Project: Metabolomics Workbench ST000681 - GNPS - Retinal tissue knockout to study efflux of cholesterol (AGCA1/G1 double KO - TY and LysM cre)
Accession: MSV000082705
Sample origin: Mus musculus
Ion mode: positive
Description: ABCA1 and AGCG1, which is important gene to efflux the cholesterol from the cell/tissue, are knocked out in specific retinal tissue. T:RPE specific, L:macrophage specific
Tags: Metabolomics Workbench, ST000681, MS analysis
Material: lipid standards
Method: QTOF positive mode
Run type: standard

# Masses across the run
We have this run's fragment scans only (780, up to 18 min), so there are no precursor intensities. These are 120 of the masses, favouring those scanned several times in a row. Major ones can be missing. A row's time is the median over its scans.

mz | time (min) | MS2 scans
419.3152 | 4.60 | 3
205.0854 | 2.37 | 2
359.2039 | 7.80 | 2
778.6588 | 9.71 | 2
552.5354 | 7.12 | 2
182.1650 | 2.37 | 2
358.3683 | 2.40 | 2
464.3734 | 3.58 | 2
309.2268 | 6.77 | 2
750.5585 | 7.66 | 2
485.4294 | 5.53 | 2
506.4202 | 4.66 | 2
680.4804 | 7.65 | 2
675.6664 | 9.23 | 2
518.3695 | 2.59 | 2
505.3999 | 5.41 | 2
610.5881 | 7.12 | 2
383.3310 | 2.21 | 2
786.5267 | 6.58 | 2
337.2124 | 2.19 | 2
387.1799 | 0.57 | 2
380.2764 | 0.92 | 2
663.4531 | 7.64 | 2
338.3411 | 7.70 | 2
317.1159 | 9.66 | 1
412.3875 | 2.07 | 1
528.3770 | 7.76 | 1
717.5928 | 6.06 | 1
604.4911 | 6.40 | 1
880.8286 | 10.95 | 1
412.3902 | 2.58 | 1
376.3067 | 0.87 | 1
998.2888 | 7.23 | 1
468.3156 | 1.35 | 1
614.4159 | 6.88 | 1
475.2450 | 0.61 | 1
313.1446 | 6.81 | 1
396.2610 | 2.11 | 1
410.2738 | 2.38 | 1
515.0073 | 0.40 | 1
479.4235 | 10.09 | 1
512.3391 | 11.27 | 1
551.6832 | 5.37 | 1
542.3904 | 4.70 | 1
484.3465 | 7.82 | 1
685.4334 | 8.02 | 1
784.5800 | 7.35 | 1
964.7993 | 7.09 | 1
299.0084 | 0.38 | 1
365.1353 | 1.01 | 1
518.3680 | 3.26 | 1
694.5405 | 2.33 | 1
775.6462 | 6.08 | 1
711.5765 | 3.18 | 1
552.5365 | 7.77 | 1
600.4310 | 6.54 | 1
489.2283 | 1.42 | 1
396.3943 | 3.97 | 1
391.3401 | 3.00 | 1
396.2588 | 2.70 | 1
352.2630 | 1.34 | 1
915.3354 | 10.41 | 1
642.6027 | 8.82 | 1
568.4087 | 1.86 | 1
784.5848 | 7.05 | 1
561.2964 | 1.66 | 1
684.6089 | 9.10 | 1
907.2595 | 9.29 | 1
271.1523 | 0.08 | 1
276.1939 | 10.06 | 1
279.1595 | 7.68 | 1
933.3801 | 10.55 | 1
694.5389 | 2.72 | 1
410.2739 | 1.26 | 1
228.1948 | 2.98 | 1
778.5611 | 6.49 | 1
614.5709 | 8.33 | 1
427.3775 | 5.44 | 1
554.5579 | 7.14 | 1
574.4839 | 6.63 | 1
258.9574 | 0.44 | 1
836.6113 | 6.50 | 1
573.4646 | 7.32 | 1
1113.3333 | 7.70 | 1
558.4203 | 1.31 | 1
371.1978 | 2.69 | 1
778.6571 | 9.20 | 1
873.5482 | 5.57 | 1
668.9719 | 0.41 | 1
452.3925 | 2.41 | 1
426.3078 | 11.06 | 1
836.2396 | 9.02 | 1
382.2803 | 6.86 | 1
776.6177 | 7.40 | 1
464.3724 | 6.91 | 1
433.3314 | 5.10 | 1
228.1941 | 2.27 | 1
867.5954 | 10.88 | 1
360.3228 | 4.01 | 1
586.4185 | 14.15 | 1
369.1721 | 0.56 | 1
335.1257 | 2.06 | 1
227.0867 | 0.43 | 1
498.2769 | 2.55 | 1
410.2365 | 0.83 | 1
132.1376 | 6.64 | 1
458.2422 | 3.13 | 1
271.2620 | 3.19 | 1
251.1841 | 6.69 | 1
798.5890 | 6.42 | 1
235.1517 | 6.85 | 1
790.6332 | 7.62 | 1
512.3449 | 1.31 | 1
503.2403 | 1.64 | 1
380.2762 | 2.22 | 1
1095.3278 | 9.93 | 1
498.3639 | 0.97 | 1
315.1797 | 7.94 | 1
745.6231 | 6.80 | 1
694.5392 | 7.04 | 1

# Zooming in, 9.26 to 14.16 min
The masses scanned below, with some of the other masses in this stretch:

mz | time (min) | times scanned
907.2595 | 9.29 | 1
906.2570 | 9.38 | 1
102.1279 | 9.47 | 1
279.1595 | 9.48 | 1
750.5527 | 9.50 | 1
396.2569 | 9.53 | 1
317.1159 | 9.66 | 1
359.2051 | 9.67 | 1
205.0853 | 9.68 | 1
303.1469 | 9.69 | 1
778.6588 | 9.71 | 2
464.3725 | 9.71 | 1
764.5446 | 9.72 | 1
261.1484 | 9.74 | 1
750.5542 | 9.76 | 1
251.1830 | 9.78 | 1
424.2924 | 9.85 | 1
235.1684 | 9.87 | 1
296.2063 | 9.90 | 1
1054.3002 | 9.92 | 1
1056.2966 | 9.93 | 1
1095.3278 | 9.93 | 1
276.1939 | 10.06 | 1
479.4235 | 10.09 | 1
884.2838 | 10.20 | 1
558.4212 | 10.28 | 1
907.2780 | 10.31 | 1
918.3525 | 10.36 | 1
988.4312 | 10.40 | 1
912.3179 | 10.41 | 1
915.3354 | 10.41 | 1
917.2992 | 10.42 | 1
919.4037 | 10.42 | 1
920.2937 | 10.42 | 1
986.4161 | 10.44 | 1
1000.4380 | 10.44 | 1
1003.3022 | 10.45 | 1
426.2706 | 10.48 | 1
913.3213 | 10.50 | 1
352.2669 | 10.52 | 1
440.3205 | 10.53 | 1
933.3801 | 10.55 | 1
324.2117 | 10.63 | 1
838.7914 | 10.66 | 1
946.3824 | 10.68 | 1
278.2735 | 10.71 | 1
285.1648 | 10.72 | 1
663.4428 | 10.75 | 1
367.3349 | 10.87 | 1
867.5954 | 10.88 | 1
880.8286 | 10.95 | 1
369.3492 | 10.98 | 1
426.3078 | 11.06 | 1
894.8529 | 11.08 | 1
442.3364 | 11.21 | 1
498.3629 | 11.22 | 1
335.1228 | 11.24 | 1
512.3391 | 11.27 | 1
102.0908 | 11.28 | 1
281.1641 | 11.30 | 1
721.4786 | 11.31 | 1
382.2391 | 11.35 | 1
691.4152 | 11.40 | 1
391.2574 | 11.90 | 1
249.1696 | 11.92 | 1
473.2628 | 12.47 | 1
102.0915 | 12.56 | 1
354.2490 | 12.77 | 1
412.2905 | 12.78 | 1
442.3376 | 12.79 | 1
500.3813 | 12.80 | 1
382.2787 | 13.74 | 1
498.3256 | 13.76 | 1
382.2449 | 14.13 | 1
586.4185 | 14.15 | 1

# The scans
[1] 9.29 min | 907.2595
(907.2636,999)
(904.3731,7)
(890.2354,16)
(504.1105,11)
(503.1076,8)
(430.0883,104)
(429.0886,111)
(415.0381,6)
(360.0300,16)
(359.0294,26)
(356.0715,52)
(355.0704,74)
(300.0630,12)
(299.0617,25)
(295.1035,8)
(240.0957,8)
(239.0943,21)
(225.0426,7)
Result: Likely siloxane background ion.

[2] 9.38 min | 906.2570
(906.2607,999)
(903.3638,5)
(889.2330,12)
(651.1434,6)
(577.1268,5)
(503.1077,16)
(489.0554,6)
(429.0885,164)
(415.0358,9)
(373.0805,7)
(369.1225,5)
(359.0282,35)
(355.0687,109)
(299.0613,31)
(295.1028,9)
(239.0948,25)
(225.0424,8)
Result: Likely siloxane background ion.

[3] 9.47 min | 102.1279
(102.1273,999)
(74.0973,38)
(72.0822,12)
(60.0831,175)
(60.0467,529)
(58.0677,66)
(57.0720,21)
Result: Ion formula probably C6H16N+.

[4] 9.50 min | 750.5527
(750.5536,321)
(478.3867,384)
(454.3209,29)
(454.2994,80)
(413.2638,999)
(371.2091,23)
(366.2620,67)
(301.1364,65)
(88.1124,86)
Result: Low-mass fragments fit 88.1124 C5H14N+. Tentative formulas, best first: C43H76NO9+, score 0.45. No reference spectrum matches.

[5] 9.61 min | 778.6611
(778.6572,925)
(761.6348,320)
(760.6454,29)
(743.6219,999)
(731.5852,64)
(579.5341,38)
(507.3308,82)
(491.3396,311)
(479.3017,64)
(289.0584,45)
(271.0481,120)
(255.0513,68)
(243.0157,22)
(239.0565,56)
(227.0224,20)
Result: Mass differences fit NH3 to 761.6348, H2O + NH3 to 743.6219. No formula scored well. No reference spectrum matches.

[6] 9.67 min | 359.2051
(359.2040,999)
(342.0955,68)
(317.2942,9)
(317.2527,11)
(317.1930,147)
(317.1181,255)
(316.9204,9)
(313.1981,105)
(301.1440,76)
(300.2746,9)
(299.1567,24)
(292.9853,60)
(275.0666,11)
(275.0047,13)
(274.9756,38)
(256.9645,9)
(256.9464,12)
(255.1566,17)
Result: Mass differences fit C2H2O to 317.1930, CH2O2 to 313.1981. No formula scored well. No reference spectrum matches.

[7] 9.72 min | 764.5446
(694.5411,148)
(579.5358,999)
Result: Composition C40H79NO10P+; not identified further. Class: Glycerophospholipids.

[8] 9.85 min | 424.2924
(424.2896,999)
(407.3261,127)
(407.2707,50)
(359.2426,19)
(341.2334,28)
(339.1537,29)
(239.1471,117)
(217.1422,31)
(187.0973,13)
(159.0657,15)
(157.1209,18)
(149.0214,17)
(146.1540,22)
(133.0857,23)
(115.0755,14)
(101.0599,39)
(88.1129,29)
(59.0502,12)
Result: Low-mass fragments fit 146.1540 C8H20NO+, 88.1129 C5H14N+, 59.0502 C3H7O+. No formula scored well. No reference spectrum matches.

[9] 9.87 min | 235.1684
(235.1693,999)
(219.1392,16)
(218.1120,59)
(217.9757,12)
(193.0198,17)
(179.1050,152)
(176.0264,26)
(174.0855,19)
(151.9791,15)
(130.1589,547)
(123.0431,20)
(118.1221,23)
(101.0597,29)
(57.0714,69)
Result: Mass differences fit C4H8 to 179.1050. Ion formula probably C15H23O2+. The call may need more than this one scan.

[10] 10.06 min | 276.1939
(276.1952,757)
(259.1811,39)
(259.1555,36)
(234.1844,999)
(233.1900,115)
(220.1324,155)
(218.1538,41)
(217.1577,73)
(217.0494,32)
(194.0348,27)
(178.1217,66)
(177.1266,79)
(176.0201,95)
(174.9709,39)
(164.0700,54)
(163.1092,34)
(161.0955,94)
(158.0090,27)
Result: Composition C17H26NO2+; not identified further.

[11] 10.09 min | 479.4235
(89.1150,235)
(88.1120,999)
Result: Low-mass fragments fit 88.1120 C5H14N+. Tentative formulas, best first: C29H55N2O3+, score 0.12. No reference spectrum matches.

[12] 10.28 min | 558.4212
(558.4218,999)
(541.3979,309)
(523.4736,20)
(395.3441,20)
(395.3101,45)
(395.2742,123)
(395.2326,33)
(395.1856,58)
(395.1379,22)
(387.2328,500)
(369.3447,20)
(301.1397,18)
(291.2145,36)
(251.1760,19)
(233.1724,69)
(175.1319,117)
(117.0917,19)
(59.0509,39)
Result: No formula scored well. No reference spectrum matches.

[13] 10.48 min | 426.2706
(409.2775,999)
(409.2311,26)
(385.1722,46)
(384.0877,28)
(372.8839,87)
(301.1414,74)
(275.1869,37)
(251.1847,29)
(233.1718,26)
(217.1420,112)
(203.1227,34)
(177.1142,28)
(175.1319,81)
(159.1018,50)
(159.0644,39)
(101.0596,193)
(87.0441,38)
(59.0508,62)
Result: Ion formula probably C19H40NO9+. The call may need more than this one scan.

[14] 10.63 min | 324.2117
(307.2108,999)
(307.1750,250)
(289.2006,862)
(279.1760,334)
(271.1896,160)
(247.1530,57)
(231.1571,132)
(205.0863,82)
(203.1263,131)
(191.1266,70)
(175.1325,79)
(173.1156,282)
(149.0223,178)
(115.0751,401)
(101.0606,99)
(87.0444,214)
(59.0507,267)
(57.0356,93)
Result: Low-mass fragments fit 101.0606 C5H9O2+, 87.0444 C4H7O2+. No formula scored well. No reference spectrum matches.

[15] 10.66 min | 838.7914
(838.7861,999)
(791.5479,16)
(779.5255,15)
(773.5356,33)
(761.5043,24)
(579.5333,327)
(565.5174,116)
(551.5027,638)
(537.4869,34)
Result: Likely formula C52H100O6 ([M+NH4]+, ion C52H104NO6+).

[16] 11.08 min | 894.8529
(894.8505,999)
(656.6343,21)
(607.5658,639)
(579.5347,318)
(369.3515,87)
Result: Likely formula C56H108O6 ([M+NH4]+, ion C56H112NO6+). Class: Glycerolipids.

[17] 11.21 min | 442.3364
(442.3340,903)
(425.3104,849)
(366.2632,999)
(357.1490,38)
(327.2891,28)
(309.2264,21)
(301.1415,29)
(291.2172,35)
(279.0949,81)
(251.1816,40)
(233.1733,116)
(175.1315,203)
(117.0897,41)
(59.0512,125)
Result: Mass differences fit NH3 to 425.3104. Likely formula C21H44O8 ([M+NH4]+, ion C21H48NO8+). A better scan would help confirm this.
Chance of each structure for C21H44O8 [M+NH4]+:
  0.11 PPG (7), CC(O)COC(C)COC(C)COC(C)COC(C)COC(C)COC(C)CO
  0.89 other

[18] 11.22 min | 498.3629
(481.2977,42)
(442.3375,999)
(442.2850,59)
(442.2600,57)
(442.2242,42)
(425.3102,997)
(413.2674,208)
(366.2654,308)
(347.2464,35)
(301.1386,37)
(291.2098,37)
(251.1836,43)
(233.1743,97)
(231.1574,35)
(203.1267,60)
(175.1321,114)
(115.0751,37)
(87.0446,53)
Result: Ion formula probably C24H52NO9+. The call may need more than this one scan.

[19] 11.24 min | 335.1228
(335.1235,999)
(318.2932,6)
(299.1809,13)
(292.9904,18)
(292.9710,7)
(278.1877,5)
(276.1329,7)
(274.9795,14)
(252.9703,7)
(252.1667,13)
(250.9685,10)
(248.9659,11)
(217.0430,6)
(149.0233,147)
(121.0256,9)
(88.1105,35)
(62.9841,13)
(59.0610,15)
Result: Likely formula C19H20O4 ([M+Na]+, ion C19H20NaO4+). This ion alone may not settle the call.

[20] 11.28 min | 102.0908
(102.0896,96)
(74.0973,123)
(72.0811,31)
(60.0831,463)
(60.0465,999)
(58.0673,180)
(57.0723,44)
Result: Ion formula probably C5H12NO+.

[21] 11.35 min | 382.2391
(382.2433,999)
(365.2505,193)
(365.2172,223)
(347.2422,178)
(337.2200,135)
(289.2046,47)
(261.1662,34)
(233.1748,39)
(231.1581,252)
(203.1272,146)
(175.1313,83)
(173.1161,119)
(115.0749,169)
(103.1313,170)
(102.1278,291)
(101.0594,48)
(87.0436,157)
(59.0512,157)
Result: Low-mass fragments fit 102.1278 C6H16N+, 87.0436 C4H7O2+. No formula scored well. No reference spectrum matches.

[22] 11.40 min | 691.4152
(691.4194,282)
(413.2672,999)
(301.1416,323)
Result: Ion formula probably C40H60NaO8+. A better scan would help confirm this.

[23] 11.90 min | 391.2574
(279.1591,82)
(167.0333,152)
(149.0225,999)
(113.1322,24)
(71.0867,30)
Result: Tentative formulas, best first: C22H35N2O4+, score 0.23. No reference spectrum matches.

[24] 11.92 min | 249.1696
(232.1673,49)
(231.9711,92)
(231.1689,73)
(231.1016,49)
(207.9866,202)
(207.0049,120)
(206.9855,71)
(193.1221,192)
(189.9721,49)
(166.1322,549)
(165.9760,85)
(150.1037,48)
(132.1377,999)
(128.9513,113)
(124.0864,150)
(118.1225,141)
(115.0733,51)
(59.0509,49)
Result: Low-mass fragments fit 132.1377 C7H18NO+, 118.1225 C6H16NO+. No formula scored well. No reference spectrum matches.

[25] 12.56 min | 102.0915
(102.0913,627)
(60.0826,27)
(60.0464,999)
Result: Ion formula probably C5H12NO+. Some main peaks are unassigned, so the spectrum may be mixed.

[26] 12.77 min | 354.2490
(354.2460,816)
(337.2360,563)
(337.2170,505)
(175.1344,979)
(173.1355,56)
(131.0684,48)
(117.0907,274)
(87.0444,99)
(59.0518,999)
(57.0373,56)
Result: Composition C16H36NO7+; not identified further. A better scan would help confirm this.

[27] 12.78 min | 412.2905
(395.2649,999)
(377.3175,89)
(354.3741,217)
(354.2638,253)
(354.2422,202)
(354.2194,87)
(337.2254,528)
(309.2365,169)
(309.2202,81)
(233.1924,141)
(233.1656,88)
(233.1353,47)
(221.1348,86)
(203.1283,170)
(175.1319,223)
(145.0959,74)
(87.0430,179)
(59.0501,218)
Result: Mass differences fit NH3 to 395.2649. Low-mass fragments fit 145.0959 C6H13N2O2+, 87.0430 C4H7O2+, 59.0501 C3H7O+. Tentative formulas, best first: C20H38N5O4+, score 0.09. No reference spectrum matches.

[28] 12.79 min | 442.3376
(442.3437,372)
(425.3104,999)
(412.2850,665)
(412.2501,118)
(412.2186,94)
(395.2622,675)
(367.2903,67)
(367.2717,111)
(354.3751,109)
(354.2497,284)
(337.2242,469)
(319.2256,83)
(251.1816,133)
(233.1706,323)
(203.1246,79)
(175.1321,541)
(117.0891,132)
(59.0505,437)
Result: Mass differences fit NH3 to 425.3104. Ion formula probably C21H48NO8+.

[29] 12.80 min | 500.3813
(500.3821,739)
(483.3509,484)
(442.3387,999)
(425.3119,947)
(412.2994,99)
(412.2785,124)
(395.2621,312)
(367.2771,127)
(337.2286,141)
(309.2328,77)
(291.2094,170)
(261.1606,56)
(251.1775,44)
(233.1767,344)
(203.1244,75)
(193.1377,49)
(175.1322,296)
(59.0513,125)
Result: Mass differences fit NH3 to 483.3509. Composition C24H54NO9+; not identified further. A better scan would help confirm this.

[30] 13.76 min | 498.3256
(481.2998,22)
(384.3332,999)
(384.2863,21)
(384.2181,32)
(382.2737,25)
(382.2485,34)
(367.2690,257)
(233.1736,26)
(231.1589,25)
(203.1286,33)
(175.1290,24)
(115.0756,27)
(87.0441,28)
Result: Ion formula probably C27H48NO5S+. The call may need more than this one scan.

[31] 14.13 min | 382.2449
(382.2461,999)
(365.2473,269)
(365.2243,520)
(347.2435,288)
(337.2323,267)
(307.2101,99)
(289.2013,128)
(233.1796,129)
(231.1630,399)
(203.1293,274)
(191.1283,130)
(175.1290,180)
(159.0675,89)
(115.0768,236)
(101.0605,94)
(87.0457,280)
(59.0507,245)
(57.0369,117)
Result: Mass differences fit C2H5NO2 to 307.2101. Low-mass fragments fit 101.0605 C5H9O2+. No formula scored well. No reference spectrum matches.

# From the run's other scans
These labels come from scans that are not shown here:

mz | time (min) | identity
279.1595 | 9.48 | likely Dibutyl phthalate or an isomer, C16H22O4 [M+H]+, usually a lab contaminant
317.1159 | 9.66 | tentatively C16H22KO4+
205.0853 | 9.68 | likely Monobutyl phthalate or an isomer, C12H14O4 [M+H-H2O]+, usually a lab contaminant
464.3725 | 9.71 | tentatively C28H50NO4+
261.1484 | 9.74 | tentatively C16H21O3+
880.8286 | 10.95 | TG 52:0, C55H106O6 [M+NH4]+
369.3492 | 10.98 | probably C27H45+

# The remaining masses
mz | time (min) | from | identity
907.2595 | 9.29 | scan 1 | probably a siloxane background ion
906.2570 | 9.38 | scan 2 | probably a siloxane background ion
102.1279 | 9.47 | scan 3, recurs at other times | tentatively C6H16N+ (perhaps background, or a peak's tail)
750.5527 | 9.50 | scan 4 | unlabelled
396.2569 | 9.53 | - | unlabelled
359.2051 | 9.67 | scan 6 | unlabelled
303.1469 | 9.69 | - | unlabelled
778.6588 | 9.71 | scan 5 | unlabelled
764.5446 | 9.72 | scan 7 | C40H79NO10P+
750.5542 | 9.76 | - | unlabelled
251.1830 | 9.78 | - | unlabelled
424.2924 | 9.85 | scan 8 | unlabelled
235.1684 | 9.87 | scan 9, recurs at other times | tentatively C15H23O2+ (perhaps background, or a peak's tail)
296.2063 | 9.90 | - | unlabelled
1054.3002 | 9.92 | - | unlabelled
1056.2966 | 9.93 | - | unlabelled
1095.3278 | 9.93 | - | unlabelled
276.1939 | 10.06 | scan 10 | C17H26NO2+
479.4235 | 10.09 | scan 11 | unlabelled
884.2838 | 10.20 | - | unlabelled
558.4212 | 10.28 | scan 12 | unlabelled
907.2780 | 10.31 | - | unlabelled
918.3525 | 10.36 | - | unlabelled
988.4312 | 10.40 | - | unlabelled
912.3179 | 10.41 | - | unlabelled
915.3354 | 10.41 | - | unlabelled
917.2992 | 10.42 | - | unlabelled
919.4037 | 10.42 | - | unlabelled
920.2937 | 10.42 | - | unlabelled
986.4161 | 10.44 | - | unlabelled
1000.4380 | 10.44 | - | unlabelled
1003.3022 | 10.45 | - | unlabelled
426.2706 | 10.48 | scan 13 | tentatively C19H40NO9+
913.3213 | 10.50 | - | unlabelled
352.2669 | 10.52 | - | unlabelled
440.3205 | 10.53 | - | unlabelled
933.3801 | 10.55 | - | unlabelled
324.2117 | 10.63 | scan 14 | unlabelled
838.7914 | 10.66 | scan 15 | probably C52H100O6 [M+NH4]+
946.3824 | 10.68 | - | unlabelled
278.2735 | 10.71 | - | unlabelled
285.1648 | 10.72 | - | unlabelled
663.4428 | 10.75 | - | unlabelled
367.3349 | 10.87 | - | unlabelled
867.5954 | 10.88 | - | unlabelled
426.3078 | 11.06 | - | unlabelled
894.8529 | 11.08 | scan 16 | probably C56H108O6 [M+NH4]+
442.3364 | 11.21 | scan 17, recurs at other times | probably C21H44O8 [M+NH4]+ (perhaps background, or a peak's tail)
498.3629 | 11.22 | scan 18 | tentatively C24H52NO9+
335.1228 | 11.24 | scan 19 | probably C19H20O4 [M+Na]+
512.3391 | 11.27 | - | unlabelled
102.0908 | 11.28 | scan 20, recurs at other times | tentatively C5H12NO+ (perhaps background, or a peak's tail)
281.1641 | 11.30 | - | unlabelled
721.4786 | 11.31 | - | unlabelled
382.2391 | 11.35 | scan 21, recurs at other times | unlabelled (perhaps background, or a peak's tail)
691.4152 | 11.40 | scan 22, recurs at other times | tentatively C40H60NaO8+ (perhaps background, or a peak's tail)
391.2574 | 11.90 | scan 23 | unlabelled
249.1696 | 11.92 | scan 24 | unlabelled
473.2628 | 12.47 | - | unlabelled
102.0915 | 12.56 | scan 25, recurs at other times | tentatively C5H12NO+ (the spectrum may be mixed) (perhaps background, or a peak's tail)
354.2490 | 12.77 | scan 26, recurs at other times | probably C16H36NO7+ (perhaps background, or a peak's tail)
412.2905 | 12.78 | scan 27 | unlabelled
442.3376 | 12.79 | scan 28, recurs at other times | tentatively C21H48NO8+ (perhaps background, or a peak's tail)
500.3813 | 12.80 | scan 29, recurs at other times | probably C24H54NO9+ (perhaps background, or a peak's tail)
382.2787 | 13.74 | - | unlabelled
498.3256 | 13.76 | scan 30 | tentatively C27H48NO5S+
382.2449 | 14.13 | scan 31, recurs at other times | unlabelled (perhaps background, or a peak's tail)
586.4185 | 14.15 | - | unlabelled